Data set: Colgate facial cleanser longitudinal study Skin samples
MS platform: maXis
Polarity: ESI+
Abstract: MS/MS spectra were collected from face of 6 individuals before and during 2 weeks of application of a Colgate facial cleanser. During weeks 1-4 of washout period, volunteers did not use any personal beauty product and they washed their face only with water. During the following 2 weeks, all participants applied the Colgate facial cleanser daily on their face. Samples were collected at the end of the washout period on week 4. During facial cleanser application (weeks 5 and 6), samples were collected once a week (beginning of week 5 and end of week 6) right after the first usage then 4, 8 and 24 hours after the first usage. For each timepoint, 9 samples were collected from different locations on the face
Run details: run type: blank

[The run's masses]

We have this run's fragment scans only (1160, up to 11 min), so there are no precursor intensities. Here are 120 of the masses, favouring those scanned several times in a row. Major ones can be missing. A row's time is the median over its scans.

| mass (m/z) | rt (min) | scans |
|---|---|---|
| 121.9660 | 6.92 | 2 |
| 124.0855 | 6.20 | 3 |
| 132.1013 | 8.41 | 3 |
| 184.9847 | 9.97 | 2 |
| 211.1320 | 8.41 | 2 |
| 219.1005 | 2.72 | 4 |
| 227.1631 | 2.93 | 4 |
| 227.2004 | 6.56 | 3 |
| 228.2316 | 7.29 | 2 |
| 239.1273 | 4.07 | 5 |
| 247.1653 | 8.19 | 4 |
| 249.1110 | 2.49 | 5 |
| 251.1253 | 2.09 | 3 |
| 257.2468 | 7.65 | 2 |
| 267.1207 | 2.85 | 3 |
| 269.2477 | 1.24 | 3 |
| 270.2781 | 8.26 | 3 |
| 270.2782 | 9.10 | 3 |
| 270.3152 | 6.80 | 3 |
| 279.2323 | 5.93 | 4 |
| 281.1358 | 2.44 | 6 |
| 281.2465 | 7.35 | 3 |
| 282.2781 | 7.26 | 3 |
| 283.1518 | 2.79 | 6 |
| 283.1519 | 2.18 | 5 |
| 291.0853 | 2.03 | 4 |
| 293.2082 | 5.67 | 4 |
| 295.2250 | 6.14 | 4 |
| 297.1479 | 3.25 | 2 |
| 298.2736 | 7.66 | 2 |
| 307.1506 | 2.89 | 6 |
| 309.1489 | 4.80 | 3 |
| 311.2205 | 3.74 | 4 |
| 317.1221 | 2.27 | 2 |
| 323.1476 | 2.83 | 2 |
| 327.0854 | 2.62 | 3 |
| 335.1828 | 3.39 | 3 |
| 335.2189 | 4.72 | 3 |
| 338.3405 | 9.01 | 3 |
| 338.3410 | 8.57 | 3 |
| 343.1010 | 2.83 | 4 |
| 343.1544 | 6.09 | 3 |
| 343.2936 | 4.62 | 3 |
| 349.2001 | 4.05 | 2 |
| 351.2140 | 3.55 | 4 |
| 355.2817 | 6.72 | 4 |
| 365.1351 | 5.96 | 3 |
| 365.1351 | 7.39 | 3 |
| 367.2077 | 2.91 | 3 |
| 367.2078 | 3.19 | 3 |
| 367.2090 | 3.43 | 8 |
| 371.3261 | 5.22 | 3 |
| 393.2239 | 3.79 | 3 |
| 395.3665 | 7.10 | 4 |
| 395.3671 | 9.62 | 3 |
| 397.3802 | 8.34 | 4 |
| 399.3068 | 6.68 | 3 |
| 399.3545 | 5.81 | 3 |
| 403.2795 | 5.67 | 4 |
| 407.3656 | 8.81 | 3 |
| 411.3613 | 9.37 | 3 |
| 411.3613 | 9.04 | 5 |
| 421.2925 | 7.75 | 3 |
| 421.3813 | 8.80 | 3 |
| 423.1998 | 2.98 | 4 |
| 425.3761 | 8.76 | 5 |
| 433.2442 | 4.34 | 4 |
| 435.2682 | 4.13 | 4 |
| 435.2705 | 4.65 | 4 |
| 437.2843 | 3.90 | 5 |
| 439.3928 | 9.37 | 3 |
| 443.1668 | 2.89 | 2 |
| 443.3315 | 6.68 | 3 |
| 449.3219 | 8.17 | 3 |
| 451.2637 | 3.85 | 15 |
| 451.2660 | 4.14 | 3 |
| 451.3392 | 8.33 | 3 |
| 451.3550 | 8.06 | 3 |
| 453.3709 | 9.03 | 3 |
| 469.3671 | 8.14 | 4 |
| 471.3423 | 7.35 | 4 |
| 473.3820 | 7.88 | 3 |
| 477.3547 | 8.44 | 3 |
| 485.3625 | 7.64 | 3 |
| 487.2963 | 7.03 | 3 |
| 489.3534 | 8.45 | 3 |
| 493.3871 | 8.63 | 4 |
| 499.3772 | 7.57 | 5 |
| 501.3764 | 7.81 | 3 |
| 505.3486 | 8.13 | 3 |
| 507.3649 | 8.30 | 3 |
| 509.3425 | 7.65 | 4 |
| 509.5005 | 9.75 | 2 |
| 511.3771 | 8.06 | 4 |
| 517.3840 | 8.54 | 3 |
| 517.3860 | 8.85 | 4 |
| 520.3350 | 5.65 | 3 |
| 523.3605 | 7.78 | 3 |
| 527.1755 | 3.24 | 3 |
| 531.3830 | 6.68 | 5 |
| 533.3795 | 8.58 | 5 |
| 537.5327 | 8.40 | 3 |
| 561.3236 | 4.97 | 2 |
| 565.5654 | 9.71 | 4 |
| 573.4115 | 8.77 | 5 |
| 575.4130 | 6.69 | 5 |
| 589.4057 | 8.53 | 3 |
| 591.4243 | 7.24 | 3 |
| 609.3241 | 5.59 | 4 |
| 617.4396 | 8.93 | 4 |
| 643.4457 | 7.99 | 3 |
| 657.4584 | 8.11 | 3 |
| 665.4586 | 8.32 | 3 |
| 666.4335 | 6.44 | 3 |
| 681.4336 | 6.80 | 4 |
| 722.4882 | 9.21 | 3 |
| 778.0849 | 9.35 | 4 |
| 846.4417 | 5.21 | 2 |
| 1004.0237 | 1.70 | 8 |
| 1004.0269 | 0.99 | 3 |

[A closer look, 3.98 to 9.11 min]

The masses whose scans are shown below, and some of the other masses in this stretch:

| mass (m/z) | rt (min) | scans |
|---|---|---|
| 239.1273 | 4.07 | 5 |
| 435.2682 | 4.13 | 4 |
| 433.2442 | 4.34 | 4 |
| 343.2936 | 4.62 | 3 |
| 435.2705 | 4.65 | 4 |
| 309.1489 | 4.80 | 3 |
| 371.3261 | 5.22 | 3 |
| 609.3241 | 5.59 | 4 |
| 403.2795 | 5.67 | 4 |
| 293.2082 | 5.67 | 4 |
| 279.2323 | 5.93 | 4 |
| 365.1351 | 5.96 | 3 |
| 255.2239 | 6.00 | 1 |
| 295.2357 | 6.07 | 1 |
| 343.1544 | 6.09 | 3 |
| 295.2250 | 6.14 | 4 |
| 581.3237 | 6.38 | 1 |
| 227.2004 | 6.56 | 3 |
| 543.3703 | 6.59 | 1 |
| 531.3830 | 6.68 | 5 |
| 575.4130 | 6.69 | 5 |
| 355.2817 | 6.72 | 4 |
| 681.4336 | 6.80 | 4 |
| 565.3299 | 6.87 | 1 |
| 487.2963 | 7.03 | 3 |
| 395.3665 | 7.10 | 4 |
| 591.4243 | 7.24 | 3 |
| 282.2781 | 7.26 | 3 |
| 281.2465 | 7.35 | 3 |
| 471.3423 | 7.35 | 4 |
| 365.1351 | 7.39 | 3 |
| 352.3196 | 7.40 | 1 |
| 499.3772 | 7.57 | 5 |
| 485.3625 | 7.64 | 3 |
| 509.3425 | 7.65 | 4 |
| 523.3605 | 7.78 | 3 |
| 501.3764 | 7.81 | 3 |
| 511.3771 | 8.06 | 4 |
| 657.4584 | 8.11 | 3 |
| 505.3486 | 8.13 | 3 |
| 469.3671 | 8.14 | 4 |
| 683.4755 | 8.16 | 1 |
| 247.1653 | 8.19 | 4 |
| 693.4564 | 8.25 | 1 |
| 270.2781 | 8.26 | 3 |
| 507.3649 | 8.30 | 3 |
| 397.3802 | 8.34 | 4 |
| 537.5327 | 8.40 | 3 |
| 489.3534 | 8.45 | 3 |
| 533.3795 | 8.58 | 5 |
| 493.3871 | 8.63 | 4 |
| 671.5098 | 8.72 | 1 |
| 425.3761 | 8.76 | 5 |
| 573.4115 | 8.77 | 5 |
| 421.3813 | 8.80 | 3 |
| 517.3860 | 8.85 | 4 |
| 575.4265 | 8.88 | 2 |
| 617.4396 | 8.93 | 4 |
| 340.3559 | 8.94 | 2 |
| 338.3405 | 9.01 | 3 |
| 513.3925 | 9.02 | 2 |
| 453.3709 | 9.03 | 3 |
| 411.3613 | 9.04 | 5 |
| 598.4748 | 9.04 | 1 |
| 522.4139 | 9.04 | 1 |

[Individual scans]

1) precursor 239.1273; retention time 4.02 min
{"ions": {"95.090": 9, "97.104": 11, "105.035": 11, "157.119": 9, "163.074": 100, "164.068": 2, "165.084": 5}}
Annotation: Likely formula C13H18O4 ([M+H]+, ion C13H19O4+). Confidence 0.97. Class: Benzene and substituted derivatives.
Peak assignments: 163.074 C10H11O2+ (loss of C3H8O2); 105.035 C7H5O+

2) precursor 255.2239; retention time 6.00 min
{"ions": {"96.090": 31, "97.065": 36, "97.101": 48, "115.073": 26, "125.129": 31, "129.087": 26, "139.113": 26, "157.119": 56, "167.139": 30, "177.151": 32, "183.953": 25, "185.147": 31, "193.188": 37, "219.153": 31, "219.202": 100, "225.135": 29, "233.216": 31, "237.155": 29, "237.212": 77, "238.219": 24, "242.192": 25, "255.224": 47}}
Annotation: Precursor loses 2 H2O to 219.202. Formula: undetermined. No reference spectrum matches.

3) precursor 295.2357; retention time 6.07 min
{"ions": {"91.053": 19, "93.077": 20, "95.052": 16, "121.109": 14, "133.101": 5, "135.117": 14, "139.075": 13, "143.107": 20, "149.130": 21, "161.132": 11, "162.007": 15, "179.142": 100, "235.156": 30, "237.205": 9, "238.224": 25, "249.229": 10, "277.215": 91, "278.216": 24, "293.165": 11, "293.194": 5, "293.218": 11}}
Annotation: Precursor loses CH2O2 to 249.229. Small ions: 143.107 C8H15O2+, 133.101 C10H13+. Formula: undetermined. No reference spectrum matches.

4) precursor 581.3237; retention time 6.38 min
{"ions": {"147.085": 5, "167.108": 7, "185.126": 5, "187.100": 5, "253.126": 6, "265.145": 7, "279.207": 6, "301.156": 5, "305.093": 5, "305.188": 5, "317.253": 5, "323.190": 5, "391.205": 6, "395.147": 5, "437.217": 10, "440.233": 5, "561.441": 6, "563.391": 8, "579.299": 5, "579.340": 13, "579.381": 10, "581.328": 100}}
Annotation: Tentative composition C29H50NaO10+. Another ion of the same compound would help confirm this.

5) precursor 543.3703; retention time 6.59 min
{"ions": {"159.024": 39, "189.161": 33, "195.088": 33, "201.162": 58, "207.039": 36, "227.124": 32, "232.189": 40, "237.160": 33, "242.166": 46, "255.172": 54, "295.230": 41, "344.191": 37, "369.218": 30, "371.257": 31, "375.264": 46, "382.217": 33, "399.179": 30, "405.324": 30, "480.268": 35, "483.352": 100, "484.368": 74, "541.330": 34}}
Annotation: Precursor loses C2H4O2 to 483.352. Formula: undetermined. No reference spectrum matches.

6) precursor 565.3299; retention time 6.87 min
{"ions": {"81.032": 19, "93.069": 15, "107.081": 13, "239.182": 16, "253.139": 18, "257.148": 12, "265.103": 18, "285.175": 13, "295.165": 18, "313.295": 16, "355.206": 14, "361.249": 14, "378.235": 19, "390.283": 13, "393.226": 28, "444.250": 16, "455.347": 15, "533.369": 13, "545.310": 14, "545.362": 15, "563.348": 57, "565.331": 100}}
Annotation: Small ions: 107.081 C3H11N2O2+. Formula: undetermined. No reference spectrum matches.

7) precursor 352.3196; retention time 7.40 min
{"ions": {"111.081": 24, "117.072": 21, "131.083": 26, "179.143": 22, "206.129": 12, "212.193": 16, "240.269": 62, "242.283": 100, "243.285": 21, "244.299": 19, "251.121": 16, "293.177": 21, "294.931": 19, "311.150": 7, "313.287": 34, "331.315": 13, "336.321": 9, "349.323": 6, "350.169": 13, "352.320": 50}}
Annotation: Composition C22H42NO2+; not identified further. This scan alone may not settle the call.

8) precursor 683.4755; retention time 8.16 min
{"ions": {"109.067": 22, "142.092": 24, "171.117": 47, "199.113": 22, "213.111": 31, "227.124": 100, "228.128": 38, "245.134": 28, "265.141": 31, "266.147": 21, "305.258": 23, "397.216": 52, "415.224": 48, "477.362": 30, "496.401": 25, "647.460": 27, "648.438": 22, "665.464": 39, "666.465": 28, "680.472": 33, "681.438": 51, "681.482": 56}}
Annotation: Precursor loses H2O to 665.464, H2O + NH3 to 648.438. Small ions: 171.117 C13H15+. Formula: undetermined. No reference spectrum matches.

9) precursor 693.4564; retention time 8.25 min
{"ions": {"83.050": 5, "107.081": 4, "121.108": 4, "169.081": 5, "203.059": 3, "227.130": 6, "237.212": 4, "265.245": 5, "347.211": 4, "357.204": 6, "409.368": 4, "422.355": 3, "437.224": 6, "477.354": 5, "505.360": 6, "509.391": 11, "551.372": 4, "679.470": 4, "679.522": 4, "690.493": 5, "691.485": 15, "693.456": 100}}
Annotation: Tentative composition C37H66NaO10+. This scan alone may not settle the call.

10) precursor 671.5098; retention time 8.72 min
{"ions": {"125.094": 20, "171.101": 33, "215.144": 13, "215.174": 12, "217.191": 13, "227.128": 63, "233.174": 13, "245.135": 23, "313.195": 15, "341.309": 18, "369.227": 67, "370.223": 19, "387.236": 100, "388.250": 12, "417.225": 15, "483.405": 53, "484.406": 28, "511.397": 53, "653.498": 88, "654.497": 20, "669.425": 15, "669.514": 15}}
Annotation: Precursor loses H2O to 653.498. Candidate ion formulas, none certain: C39H67N4O5+ 0.20. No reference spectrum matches.

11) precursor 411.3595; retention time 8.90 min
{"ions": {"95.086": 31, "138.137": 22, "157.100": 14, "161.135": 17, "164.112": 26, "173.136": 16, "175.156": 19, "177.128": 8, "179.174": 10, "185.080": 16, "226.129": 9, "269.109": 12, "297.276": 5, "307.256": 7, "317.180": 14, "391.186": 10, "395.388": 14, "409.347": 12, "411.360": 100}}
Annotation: Tentative composition C29H47O+. This scan alone may not settle the call. Much of the strong signal is not assigned to this ion.

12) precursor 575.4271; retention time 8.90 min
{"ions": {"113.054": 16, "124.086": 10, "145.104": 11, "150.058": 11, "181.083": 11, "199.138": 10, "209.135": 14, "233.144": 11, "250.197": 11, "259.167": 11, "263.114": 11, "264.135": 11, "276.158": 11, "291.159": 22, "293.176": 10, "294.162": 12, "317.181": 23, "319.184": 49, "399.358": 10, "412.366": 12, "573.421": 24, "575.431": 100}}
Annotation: Tentative composition C35H59O6+. This scan alone may not settle the call.

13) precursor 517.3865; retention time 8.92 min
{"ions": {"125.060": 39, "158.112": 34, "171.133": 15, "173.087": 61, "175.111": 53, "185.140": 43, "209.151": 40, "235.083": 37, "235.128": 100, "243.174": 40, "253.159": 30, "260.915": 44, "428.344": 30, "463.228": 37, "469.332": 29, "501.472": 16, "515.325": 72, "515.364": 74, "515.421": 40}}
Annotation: Tentative composition C30H54NaO5+. This scan alone may not settle the call. Much of the strong signal is not assigned to this ion.

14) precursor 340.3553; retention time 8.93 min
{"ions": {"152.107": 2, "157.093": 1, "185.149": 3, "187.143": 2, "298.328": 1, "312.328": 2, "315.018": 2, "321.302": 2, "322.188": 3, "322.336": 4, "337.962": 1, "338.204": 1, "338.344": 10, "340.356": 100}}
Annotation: Tentative composition C22H46NO+. This scan alone may not settle the call.

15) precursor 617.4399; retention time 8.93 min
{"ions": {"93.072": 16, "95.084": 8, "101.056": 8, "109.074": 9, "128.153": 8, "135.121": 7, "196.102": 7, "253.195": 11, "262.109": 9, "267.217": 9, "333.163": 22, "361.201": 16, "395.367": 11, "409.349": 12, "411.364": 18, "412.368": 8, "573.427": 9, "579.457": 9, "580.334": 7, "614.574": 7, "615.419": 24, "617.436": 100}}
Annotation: Tentative composition C37H61O7+.

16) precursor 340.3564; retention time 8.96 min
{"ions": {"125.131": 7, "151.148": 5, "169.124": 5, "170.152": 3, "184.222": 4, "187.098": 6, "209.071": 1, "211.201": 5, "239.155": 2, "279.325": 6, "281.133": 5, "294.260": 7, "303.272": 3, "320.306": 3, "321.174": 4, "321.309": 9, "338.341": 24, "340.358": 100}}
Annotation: Tentative composition C22H46NO+. This scan alone may not settle the call.

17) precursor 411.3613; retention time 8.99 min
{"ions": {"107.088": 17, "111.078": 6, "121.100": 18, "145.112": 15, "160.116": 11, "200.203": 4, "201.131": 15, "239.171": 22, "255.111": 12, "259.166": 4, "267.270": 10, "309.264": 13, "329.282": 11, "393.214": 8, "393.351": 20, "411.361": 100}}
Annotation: Likely formula C29H46O ([M+H]+, ion C29H47O+).

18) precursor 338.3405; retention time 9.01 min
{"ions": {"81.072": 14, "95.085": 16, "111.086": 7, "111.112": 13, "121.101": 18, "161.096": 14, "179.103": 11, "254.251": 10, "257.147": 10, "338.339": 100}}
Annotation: Tentative composition C22H44NO+.

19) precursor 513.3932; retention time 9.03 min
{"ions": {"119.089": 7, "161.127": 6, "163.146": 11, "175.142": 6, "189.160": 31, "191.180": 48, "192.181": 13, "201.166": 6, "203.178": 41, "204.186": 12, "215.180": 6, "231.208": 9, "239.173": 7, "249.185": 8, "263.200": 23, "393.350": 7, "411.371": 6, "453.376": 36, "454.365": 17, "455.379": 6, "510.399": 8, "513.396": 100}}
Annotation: Composition C33H53O4+; not identified further. This scan alone may not settle the call.

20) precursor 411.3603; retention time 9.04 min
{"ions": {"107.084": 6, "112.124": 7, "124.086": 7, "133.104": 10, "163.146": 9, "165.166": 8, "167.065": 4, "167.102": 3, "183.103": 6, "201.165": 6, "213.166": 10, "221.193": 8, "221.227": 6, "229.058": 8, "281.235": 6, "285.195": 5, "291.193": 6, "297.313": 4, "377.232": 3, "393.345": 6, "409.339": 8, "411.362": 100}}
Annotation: Tentative composition C29H47O+. This scan alone may not settle the call.

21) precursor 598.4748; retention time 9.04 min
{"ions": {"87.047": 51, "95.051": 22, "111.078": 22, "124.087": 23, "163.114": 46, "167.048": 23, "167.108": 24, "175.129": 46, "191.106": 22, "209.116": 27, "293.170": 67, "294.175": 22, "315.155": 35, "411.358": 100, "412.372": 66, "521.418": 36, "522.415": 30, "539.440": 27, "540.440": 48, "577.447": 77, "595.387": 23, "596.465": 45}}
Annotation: Formula: undetermined. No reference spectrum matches.

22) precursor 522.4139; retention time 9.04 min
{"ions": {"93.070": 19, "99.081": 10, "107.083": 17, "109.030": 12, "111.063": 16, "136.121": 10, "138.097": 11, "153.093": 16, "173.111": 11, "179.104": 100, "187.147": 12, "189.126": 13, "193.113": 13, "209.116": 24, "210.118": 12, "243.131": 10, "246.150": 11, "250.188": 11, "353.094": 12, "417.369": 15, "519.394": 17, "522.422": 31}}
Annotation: Small ions: 99.081 C6H11O+, 93.070 C7H9+. Formula: undetermined. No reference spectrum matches.

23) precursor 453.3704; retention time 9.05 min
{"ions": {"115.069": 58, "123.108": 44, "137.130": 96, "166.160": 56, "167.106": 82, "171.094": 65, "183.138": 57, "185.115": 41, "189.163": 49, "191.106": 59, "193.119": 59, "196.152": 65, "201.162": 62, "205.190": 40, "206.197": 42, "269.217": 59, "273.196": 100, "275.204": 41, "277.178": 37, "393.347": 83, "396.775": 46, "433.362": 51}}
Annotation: Precursor loses HF to 433.362, C2H4O2 to 393.347. Small ions: 166.160 C11H20N+. Formula: undetermined. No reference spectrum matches.

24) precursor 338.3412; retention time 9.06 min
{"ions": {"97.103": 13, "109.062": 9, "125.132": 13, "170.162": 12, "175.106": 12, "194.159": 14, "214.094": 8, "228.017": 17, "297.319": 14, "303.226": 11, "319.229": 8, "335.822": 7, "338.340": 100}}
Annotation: Tentative composition C22H44NO+. This scan alone may not settle the call.

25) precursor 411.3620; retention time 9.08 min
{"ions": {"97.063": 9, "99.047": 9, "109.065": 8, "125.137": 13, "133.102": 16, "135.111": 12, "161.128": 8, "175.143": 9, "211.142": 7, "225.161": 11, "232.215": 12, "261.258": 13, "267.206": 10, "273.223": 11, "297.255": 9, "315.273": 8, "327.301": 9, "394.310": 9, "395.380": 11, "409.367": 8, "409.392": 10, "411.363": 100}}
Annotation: Tentative composition C29H47O+.

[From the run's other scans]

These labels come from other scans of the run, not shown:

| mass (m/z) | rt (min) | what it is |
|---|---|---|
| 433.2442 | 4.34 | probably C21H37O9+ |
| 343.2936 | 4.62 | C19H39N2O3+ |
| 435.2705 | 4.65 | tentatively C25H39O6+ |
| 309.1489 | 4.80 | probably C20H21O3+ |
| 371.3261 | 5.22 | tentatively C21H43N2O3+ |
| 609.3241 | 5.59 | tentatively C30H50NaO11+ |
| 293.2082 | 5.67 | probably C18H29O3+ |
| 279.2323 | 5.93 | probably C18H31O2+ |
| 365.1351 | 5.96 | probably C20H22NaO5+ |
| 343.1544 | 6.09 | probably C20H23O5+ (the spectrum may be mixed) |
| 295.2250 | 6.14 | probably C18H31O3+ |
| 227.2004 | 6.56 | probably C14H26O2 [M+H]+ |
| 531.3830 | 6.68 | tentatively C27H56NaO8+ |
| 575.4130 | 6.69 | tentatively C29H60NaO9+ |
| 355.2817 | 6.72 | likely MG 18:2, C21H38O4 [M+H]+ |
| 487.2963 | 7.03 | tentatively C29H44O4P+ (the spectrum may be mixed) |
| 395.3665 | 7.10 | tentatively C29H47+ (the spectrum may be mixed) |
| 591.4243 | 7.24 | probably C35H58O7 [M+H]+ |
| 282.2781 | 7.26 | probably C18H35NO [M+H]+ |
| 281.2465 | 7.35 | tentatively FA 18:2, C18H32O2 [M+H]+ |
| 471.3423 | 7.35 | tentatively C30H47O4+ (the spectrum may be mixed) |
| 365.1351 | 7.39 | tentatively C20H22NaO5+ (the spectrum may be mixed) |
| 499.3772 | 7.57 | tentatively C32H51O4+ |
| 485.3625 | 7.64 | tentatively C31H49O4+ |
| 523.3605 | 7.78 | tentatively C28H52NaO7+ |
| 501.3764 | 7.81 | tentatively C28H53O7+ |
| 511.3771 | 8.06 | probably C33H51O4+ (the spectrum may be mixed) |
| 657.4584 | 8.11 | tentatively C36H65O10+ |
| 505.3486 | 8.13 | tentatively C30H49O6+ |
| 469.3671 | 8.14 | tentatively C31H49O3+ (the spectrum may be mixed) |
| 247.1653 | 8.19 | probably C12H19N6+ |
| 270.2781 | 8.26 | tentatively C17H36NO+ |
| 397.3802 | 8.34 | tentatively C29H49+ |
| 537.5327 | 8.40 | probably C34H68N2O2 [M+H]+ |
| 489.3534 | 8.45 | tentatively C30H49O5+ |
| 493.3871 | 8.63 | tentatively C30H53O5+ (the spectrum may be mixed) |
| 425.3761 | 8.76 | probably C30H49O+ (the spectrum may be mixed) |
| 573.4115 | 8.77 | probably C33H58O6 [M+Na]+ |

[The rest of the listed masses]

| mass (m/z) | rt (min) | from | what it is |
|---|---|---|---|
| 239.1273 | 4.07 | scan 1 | probably C13H18O4 [M+H]+ |
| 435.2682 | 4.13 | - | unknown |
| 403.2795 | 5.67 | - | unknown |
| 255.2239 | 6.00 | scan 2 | unknown |
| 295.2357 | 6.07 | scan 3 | unknown |
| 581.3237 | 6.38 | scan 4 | tentatively C29H50NaO10+ |
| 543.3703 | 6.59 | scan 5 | unknown |
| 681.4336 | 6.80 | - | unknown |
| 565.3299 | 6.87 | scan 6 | unknown |
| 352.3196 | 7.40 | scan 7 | probably C22H42NO2+ |
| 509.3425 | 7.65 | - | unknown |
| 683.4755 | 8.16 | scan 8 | unknown |
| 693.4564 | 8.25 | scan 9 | tentatively C37H66NaO10+ |
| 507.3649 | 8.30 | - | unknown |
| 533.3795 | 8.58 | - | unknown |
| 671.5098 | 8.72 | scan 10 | unknown |
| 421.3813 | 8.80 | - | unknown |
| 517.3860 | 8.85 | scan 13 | tentatively C30H54NaO5+ (the spectrum may be mixed) |
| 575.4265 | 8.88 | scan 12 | tentatively C35H59O6+ |
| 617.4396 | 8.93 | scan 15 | tentatively C37H61O7+ |
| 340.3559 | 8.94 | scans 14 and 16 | tentatively C22H46NO+ |
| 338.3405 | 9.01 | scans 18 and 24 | tentatively C22H44NO+ |
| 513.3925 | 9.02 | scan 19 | probably C33H53O4+ |
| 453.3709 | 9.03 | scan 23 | unknown |
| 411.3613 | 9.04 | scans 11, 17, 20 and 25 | probably C29H46O [M+H]+ |
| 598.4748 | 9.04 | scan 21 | unknown |
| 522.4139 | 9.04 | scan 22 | unknown |